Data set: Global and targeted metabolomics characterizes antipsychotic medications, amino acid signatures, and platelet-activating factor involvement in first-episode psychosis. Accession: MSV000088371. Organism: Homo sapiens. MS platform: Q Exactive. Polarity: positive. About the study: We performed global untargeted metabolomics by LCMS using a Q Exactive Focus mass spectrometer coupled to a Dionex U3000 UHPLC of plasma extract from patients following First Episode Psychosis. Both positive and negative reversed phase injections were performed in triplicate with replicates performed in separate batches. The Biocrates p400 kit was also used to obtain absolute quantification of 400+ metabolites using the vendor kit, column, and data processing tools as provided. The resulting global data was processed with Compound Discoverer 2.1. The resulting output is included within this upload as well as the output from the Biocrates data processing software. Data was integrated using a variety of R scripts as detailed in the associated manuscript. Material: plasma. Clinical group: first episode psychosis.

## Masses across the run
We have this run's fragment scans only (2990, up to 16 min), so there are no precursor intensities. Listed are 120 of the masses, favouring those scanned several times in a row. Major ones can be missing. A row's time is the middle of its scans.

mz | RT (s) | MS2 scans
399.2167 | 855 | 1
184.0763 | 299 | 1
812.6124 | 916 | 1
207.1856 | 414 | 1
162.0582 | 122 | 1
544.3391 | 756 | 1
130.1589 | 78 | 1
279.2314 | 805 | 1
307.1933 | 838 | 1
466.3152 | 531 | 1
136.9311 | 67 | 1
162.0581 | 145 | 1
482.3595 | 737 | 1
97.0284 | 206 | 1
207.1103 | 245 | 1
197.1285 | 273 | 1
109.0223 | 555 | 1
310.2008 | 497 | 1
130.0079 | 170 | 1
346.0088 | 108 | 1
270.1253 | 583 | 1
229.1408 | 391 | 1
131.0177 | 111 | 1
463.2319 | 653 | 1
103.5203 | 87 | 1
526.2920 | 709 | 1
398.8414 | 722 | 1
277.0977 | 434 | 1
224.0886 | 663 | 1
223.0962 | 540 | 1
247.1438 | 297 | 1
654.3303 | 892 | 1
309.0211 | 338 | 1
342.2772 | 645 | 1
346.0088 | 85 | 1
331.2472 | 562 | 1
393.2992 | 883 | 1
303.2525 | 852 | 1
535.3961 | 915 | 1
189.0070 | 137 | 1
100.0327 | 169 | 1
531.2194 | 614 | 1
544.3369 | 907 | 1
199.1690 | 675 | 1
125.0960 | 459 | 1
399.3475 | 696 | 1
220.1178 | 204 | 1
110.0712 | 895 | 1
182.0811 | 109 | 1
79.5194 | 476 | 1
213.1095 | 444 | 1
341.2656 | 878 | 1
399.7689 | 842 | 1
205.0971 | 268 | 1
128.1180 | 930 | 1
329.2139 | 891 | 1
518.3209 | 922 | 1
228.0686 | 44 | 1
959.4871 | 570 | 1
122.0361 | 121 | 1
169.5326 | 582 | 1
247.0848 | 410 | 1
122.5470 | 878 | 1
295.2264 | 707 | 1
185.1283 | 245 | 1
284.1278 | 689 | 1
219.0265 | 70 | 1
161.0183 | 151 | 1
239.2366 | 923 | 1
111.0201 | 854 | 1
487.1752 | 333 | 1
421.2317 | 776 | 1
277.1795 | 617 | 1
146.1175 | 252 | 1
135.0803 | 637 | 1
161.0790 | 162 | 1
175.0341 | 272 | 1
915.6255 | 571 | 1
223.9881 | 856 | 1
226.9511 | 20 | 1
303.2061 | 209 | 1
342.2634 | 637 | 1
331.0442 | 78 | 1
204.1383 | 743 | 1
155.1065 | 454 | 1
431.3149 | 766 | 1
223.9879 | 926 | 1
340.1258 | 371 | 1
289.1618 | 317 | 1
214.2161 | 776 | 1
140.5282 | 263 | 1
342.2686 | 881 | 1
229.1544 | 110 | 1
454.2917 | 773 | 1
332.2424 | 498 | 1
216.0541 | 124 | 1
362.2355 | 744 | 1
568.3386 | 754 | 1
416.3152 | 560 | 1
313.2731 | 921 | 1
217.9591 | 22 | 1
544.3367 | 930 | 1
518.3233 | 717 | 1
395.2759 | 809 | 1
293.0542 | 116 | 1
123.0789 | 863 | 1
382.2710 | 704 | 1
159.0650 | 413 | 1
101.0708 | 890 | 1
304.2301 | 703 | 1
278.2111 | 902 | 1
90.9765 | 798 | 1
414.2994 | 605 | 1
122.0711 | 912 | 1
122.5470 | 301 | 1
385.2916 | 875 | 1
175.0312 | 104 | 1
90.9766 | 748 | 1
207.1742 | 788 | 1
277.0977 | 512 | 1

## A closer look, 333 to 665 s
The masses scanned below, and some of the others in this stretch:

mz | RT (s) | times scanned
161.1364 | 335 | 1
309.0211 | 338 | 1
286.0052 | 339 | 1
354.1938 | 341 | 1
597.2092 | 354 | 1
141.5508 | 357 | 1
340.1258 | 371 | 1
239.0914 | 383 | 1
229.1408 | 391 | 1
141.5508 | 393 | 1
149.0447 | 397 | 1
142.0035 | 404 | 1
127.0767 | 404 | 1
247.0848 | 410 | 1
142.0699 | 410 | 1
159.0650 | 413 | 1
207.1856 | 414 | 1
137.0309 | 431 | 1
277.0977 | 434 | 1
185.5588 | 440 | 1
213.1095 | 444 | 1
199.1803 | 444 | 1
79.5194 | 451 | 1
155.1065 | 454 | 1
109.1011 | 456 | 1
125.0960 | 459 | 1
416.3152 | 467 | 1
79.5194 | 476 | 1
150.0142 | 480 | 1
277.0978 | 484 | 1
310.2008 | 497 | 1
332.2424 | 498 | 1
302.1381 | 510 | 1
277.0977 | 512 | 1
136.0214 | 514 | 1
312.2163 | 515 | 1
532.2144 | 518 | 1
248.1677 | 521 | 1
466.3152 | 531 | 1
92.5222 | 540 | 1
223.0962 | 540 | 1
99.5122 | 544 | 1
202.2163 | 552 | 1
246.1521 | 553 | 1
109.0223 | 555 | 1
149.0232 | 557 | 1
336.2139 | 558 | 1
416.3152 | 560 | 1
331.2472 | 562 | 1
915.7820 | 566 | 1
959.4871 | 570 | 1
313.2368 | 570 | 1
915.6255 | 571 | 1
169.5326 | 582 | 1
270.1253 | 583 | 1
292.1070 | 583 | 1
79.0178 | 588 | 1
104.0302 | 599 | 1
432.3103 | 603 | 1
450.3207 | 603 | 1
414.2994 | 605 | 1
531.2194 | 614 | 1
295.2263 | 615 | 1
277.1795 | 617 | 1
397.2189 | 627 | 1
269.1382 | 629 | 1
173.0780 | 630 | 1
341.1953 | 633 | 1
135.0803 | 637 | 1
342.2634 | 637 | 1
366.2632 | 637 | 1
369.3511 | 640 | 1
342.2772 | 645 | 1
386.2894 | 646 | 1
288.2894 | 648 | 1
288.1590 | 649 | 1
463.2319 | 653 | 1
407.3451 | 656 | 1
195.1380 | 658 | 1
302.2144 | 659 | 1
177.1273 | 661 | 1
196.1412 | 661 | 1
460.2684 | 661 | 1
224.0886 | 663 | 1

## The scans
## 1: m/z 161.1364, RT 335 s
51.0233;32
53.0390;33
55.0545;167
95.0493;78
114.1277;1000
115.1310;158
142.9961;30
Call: The ion is C8H18NO2+. What was isolated is the M+1 isotope of that ion.

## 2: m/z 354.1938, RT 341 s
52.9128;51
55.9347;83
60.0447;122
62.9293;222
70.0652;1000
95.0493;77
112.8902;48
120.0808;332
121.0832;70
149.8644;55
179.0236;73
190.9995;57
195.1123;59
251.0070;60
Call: Candidate ion formulas, none certain: C18H29ClN3O2+, score 0.12. By mass alone: 120.0808 C8H10N+, 95.0493 C6H7O+, 70.0652 C4H8N+, 60.0447 C2H6NO+. Often a marker: 120.0808 (phenylalanine immonium), 70.0652 (proline immonium); isomers are possible.

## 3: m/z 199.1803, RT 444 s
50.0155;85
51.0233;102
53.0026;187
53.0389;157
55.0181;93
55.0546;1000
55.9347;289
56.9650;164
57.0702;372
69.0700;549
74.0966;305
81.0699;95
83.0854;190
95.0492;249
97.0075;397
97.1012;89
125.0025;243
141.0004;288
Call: Likely formula C11H22N2O ([M+H]+, ion C11H23N2O+).

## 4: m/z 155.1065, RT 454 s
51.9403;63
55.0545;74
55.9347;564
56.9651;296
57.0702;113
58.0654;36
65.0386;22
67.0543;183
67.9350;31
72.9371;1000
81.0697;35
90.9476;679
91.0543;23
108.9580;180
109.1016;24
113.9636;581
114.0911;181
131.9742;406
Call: Ion formula probably C9H15O2+. Much of the strong signal is not assigned to this ion.

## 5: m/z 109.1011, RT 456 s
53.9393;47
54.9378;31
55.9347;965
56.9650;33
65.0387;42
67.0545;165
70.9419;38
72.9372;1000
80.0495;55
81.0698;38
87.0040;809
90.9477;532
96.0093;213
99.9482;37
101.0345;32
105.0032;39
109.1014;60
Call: Ion formula probably C8H13+. This spectrum alone may not be enough to confirm it. Much of the strong signal is not assigned to this ion.

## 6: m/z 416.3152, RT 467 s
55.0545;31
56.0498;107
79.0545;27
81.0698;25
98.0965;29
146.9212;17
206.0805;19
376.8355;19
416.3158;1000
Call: Likely formula C26H41NO3 ([M+H]+, ion C26H42NO3+).

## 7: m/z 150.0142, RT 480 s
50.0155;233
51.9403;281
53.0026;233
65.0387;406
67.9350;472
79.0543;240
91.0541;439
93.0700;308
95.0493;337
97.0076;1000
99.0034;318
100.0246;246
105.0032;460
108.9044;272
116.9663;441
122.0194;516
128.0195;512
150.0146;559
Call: Mass differences fit CO to 122.0194.

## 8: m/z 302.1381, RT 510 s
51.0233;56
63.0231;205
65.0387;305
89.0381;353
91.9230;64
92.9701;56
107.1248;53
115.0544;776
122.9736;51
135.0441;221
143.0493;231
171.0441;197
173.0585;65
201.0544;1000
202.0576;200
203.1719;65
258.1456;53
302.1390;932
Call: The ion is C17H20NO4+.

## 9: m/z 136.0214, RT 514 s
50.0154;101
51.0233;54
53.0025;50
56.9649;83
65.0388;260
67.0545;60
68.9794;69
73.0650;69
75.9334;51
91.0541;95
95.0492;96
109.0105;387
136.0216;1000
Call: The ion is C7H6NS+.

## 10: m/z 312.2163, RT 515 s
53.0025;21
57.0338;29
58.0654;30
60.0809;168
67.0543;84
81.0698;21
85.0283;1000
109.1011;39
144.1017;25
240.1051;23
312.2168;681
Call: The ion is C17H30NO4+.

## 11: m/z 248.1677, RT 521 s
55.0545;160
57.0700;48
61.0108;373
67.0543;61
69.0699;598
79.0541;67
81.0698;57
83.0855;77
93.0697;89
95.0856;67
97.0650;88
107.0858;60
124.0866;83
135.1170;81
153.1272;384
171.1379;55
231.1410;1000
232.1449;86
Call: Fragment formulas: 231.1410 C12H23O2S+, 153.1272 C10H17O+, 93.0697 C7H9+, 69.0699 C5H9+, 61.0108 C2H5S+, 55.0545 C4H7+. The ion is C12H26NO2S+.

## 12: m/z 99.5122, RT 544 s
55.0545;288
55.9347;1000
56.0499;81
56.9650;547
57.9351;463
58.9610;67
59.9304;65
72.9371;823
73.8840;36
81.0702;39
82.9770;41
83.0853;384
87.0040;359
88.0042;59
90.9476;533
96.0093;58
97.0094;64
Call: Unknown.

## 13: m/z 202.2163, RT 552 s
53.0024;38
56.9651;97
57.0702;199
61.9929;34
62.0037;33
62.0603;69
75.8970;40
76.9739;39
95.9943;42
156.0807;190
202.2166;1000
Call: Likely formula C12H27NO ([M+H]+, ion C12H28NO+).

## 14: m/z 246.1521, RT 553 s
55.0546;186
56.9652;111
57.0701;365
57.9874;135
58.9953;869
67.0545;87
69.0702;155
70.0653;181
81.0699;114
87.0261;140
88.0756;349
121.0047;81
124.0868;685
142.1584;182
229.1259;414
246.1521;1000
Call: Peaks explained: 229.1259 C12H21O2S+, 58.9953 C2H3S+, 57.0701 C4H9+. [M+H]+ of C12H23NO2S, probably 2-octyl-1,3-thiazolidine-4-carboxylic acid, CCCCCCCCC1NC(C(=O)O)CS1.
Ranked candidates for C12H23NO2S [M+H]+: 2-octyl-1,3-thiazolidine-4-carboxylic acid, CCCCCCCCC1NC(C(=O)O)CS1 (0.76) | not listed (0.24)

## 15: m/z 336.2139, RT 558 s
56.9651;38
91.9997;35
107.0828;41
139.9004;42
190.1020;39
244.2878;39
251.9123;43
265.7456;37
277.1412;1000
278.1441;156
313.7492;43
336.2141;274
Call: Tentatively the lipid CAR 10:1 (C17H31NO4, [M+Na]+). This ion alone may not settle the call.

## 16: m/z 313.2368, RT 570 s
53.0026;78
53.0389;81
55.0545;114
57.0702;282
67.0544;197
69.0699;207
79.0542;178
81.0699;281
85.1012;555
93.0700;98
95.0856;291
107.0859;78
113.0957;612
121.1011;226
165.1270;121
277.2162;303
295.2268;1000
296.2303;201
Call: The ion is C18H33O4+. This scan alone may not settle the call.
Ranked candidates for C18H32O4 [M+H]+: CCCCCC(=O)CCCC(=O)CCCCCCCC(=O)O (in silico) (0.06) | not listed (0.94)

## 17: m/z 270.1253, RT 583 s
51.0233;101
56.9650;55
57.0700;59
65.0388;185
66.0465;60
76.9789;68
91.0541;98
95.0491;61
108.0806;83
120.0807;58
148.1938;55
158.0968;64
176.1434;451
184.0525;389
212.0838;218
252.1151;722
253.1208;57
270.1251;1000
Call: Assigned product ions: 252.1151 C14H19ClNO+, 184.0525 C9H11ClNO+, 176.1434 C12H18N+. [M+H]+ of C14H20ClNO2; best candidate, uncertain: CCc1cccc(C)c1N(C(=O)CCl)C(C)CO.
Ranked candidates for C14H20ClNO2 [M+H]+: CCc1cccc(C)c1N(C(=O)CCl)C(C)CO (0.54) | not listed (0.46)

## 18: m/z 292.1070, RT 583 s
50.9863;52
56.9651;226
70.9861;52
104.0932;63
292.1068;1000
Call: Elutes with scan 17, and the two masses fit one molecule, C14H20ClNO2, as [M+H]+ there and [M+Na]+ here. So this ion is probably C14H20ClNNaO2+.

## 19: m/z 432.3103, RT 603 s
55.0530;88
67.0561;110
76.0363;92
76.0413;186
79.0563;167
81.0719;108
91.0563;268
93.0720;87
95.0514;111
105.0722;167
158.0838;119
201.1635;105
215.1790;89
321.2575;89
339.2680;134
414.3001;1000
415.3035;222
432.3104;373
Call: The ion is C26H42NO4+.

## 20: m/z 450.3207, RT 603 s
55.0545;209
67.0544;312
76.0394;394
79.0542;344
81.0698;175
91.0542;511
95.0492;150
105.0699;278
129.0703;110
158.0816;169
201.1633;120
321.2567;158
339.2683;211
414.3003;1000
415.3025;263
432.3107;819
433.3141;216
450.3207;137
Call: Tentative: Glycoursodeoxycholic acid (C26H43NO5, [M+H]+), CC(CCC(=O)NCC(=O)O)C1CCC2C3C(O)CC4CC(O)CCC4(C)C3CCC12C, or a close isomer. The spectrum does not separate it from glycodeoxycholic acid (CC(CCC(=O)NCC(=O)O)C1CCC2C3CCC4CC(O)CCC4(C)C3CC(O)C12C).

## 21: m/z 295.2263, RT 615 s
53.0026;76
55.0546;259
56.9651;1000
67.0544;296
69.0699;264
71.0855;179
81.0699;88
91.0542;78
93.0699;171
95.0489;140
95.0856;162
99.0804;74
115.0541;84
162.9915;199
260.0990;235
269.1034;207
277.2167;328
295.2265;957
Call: Assigned product ions: 277.2167 C18H29O2+, 67.0544 C5H7+. The ion is C18H31O3+.

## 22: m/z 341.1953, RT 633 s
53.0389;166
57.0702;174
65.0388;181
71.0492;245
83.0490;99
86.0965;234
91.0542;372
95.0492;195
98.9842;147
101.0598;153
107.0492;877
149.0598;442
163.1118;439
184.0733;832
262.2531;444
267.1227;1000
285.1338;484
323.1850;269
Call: Mass differences fit H2O to 323.1850, C4H8 to 285.1338. By mass alone: 163.1118 C11H15O+, 107.0492 C7H7O+, 91.0542 C7H7+, 86.0965 C5H12N+, 71.0492 C4H7O+. Often a marker: 91.0542 (benzyl or tropylium); isomers are possible.

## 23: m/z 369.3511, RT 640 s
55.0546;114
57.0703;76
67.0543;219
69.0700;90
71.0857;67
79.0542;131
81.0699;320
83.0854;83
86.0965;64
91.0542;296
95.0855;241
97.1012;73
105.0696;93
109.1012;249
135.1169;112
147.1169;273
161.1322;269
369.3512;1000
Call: By mass alone: 161.1322 C12H17+, 147.1169 C11H15+, 109.1012 C8H13+, 91.0542 C7H7+, 81.0699 C6H9+. Often a marker: 91.0542 (benzyl or tropylium); isomers are possible.

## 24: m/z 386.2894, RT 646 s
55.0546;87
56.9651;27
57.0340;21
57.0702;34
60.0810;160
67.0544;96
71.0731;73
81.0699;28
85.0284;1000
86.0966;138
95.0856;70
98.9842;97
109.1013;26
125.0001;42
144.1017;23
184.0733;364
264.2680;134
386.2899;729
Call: Lipid: CAR 14:1;O (C21H39NO5, [M+H]+). Only the carbons, unsaturation and extra oxygens of the chain are known.

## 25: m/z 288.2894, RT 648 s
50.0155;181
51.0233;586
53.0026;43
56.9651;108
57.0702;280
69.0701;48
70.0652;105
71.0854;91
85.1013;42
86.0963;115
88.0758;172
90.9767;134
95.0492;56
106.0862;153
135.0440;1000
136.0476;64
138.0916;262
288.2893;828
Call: Assigned ions: 57.0702 C4H9+, 51.0233 C4H3+. Ion formula probably C17H38NO2+.

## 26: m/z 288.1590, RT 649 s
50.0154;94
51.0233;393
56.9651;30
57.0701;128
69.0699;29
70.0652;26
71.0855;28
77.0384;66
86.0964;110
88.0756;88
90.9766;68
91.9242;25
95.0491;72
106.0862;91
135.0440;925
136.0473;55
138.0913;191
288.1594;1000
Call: Characteristic ions: 135.0440 methylenedioxybenzyl or methoxybenzoyl, 77.0384 phenyl. Tentative: Piperanine (C17H21NO3, [M+H]+), c12ccc(CCC=CC(=O)N3CCCCC3)cc1OCO2, or a close isomer.

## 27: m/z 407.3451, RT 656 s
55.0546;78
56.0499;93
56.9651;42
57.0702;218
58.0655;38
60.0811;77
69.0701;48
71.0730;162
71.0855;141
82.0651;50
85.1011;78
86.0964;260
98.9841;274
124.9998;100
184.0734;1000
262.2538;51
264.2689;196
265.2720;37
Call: By mass alone: 86.0964 C5H12N+, 85.1011 C6H13+, 71.0855 C5H11+, 57.0702 C4H9+, 56.0499 C3H6N+.

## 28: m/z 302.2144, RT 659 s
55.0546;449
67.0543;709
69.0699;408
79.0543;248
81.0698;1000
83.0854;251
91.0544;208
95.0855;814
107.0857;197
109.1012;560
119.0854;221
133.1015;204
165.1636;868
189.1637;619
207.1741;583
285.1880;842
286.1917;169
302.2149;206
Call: Ion formula probably C16H32NO2S+.

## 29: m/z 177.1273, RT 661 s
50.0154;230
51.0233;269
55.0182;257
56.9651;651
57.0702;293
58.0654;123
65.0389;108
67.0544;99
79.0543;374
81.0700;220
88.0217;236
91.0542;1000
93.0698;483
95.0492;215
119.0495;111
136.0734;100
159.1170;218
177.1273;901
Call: The ion is C12H17O+.

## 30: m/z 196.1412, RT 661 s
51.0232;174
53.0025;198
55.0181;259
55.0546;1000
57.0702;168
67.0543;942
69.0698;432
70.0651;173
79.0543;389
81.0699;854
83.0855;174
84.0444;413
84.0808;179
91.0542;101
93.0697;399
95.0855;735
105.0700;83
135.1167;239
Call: By mass alone: 84.0808 C5H10N+, 83.0855 C6H11+, 70.0651 C4H8N+, 69.0698 C5H9+, 55.0546 C4H7+. Often a marker: 84.0808 (lysine or pipecolate immonium), 70.0651 (proline immonium); isomers are possible.

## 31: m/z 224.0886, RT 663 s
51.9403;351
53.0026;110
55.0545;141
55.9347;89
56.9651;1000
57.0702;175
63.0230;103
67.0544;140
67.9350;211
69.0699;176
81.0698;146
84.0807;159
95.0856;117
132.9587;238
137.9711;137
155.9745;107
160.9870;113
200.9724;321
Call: By mass alone: 84.0807 C5H10N+, 81.0698 C6H9+, 69.0699 C5H9+, 57.0702 C4H9+, 55.0545 C4H7+. Often a marker: 84.0807 (lysine or pipecolate immonium); isomers are possible.

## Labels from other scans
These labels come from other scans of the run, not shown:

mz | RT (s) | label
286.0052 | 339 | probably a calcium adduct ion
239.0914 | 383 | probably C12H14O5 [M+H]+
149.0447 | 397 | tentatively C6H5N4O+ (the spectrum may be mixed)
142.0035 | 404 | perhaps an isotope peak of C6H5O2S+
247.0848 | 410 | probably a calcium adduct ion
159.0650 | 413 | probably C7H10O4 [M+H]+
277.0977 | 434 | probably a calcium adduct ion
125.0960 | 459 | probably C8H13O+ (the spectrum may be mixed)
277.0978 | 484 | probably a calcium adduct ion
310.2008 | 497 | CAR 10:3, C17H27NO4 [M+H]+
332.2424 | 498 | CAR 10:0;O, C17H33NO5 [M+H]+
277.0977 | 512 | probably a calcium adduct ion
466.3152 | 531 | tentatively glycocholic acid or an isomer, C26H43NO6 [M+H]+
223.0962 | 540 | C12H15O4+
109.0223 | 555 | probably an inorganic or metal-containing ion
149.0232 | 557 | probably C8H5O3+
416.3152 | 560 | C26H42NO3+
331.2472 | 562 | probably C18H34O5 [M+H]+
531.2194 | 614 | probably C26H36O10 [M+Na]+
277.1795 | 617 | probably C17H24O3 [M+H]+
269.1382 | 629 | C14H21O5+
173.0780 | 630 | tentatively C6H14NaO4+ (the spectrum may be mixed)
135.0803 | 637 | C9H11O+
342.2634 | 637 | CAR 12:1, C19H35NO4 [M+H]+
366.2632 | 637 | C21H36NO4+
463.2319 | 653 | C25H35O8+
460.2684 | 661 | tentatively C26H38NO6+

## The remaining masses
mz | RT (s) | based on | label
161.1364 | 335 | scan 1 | perhaps an isotope peak of C8H18NO2+
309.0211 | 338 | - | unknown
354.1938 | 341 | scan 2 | unknown
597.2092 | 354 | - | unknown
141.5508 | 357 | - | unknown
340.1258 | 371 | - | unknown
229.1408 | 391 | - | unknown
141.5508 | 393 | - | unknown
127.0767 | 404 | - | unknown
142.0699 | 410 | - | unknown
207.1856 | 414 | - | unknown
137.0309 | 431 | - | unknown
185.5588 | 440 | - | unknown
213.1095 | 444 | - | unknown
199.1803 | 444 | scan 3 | probably C11H22N2O [M+H]+
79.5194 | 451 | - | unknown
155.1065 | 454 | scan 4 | tentatively C9H15O2+ (the spectrum may be mixed)
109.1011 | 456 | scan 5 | tentatively C8H13+ (the spectrum may be mixed)
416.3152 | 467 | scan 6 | probably C26H41NO3 [M+H]+
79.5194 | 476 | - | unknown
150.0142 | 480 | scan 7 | unknown
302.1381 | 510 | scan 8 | C17H20NO4+
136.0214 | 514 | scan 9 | C7H6NS+
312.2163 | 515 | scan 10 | C17H30NO4+
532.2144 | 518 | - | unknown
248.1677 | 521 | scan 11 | C12H26NO2S+
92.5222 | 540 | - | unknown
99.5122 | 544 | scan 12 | unknown
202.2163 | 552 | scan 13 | probably C12H27NO [M+H]+
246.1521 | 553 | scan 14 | likely 2-octyl-1,3-thiazolidine-4-carboxylic acid, C12H23NO2S [M+H]+
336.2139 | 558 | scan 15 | tentatively CAR 10:1, C17H31NO4 [M+Na]+
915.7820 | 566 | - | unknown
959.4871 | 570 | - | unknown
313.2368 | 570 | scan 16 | probably C18H33O4+
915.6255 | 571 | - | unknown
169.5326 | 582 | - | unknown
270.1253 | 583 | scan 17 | tentatively CCc1cccc(C)c1N(C(=O)CCl)C(C)CO, C14H20ClNO2 [M+H]+
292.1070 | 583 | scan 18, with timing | probably [M+Na]+ of the molecule that gives 270.1253 (tentatively CCc1cccc(C)c1N(C(=O)CCl)C(C)CO)
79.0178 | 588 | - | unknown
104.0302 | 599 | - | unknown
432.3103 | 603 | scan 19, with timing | probably [M+H-H2O]+ of the molecule that gives 450.3207 (tentatively Glycoursodeoxycholic acid or an isomer)
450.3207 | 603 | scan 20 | tentatively Glycoursodeoxycholic acid or an isomer, C26H43NO5 [M+H]+
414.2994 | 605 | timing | probably [M+H-2H2O]+ of the molecule that gives 450.3207 (tentatively Glycoursodeoxycholic acid or an isomer)
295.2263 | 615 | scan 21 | C18H31O3+
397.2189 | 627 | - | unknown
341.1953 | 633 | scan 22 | unknown
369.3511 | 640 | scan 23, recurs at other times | unknown (perhaps background, or a peak's tail)
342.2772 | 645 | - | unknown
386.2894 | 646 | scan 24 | CAR 14:1;O, C21H39NO5 [M+H]+
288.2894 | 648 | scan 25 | tentatively C17H38NO2+
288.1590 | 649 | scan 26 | tentatively Piperanine or an isomer, C17H21NO3 [M+H]+
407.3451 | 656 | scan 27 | unknown
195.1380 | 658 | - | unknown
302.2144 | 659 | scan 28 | tentatively C16H32NO2S+
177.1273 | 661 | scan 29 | C12H17O+
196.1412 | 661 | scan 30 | unknown
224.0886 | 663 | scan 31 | unknown

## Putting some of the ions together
- At 583 s, 2 masses probably come from one molecule, tentatively CCc1cccc(C)c1N(C(=O)CCl)C(C)CO (C14H20ClNO2): 270.1253 [M+H]+ and 292.1070 [M+Na]+.
- At 603 s, 3 masses probably come from one molecule, tentatively Glycoursodeoxycholic acid or an isomer (C26H43NO5): 450.3207 [M+H]+, 432.3103 [M+H-H2O]+ and 414.2994 [M+H-2H2O]+.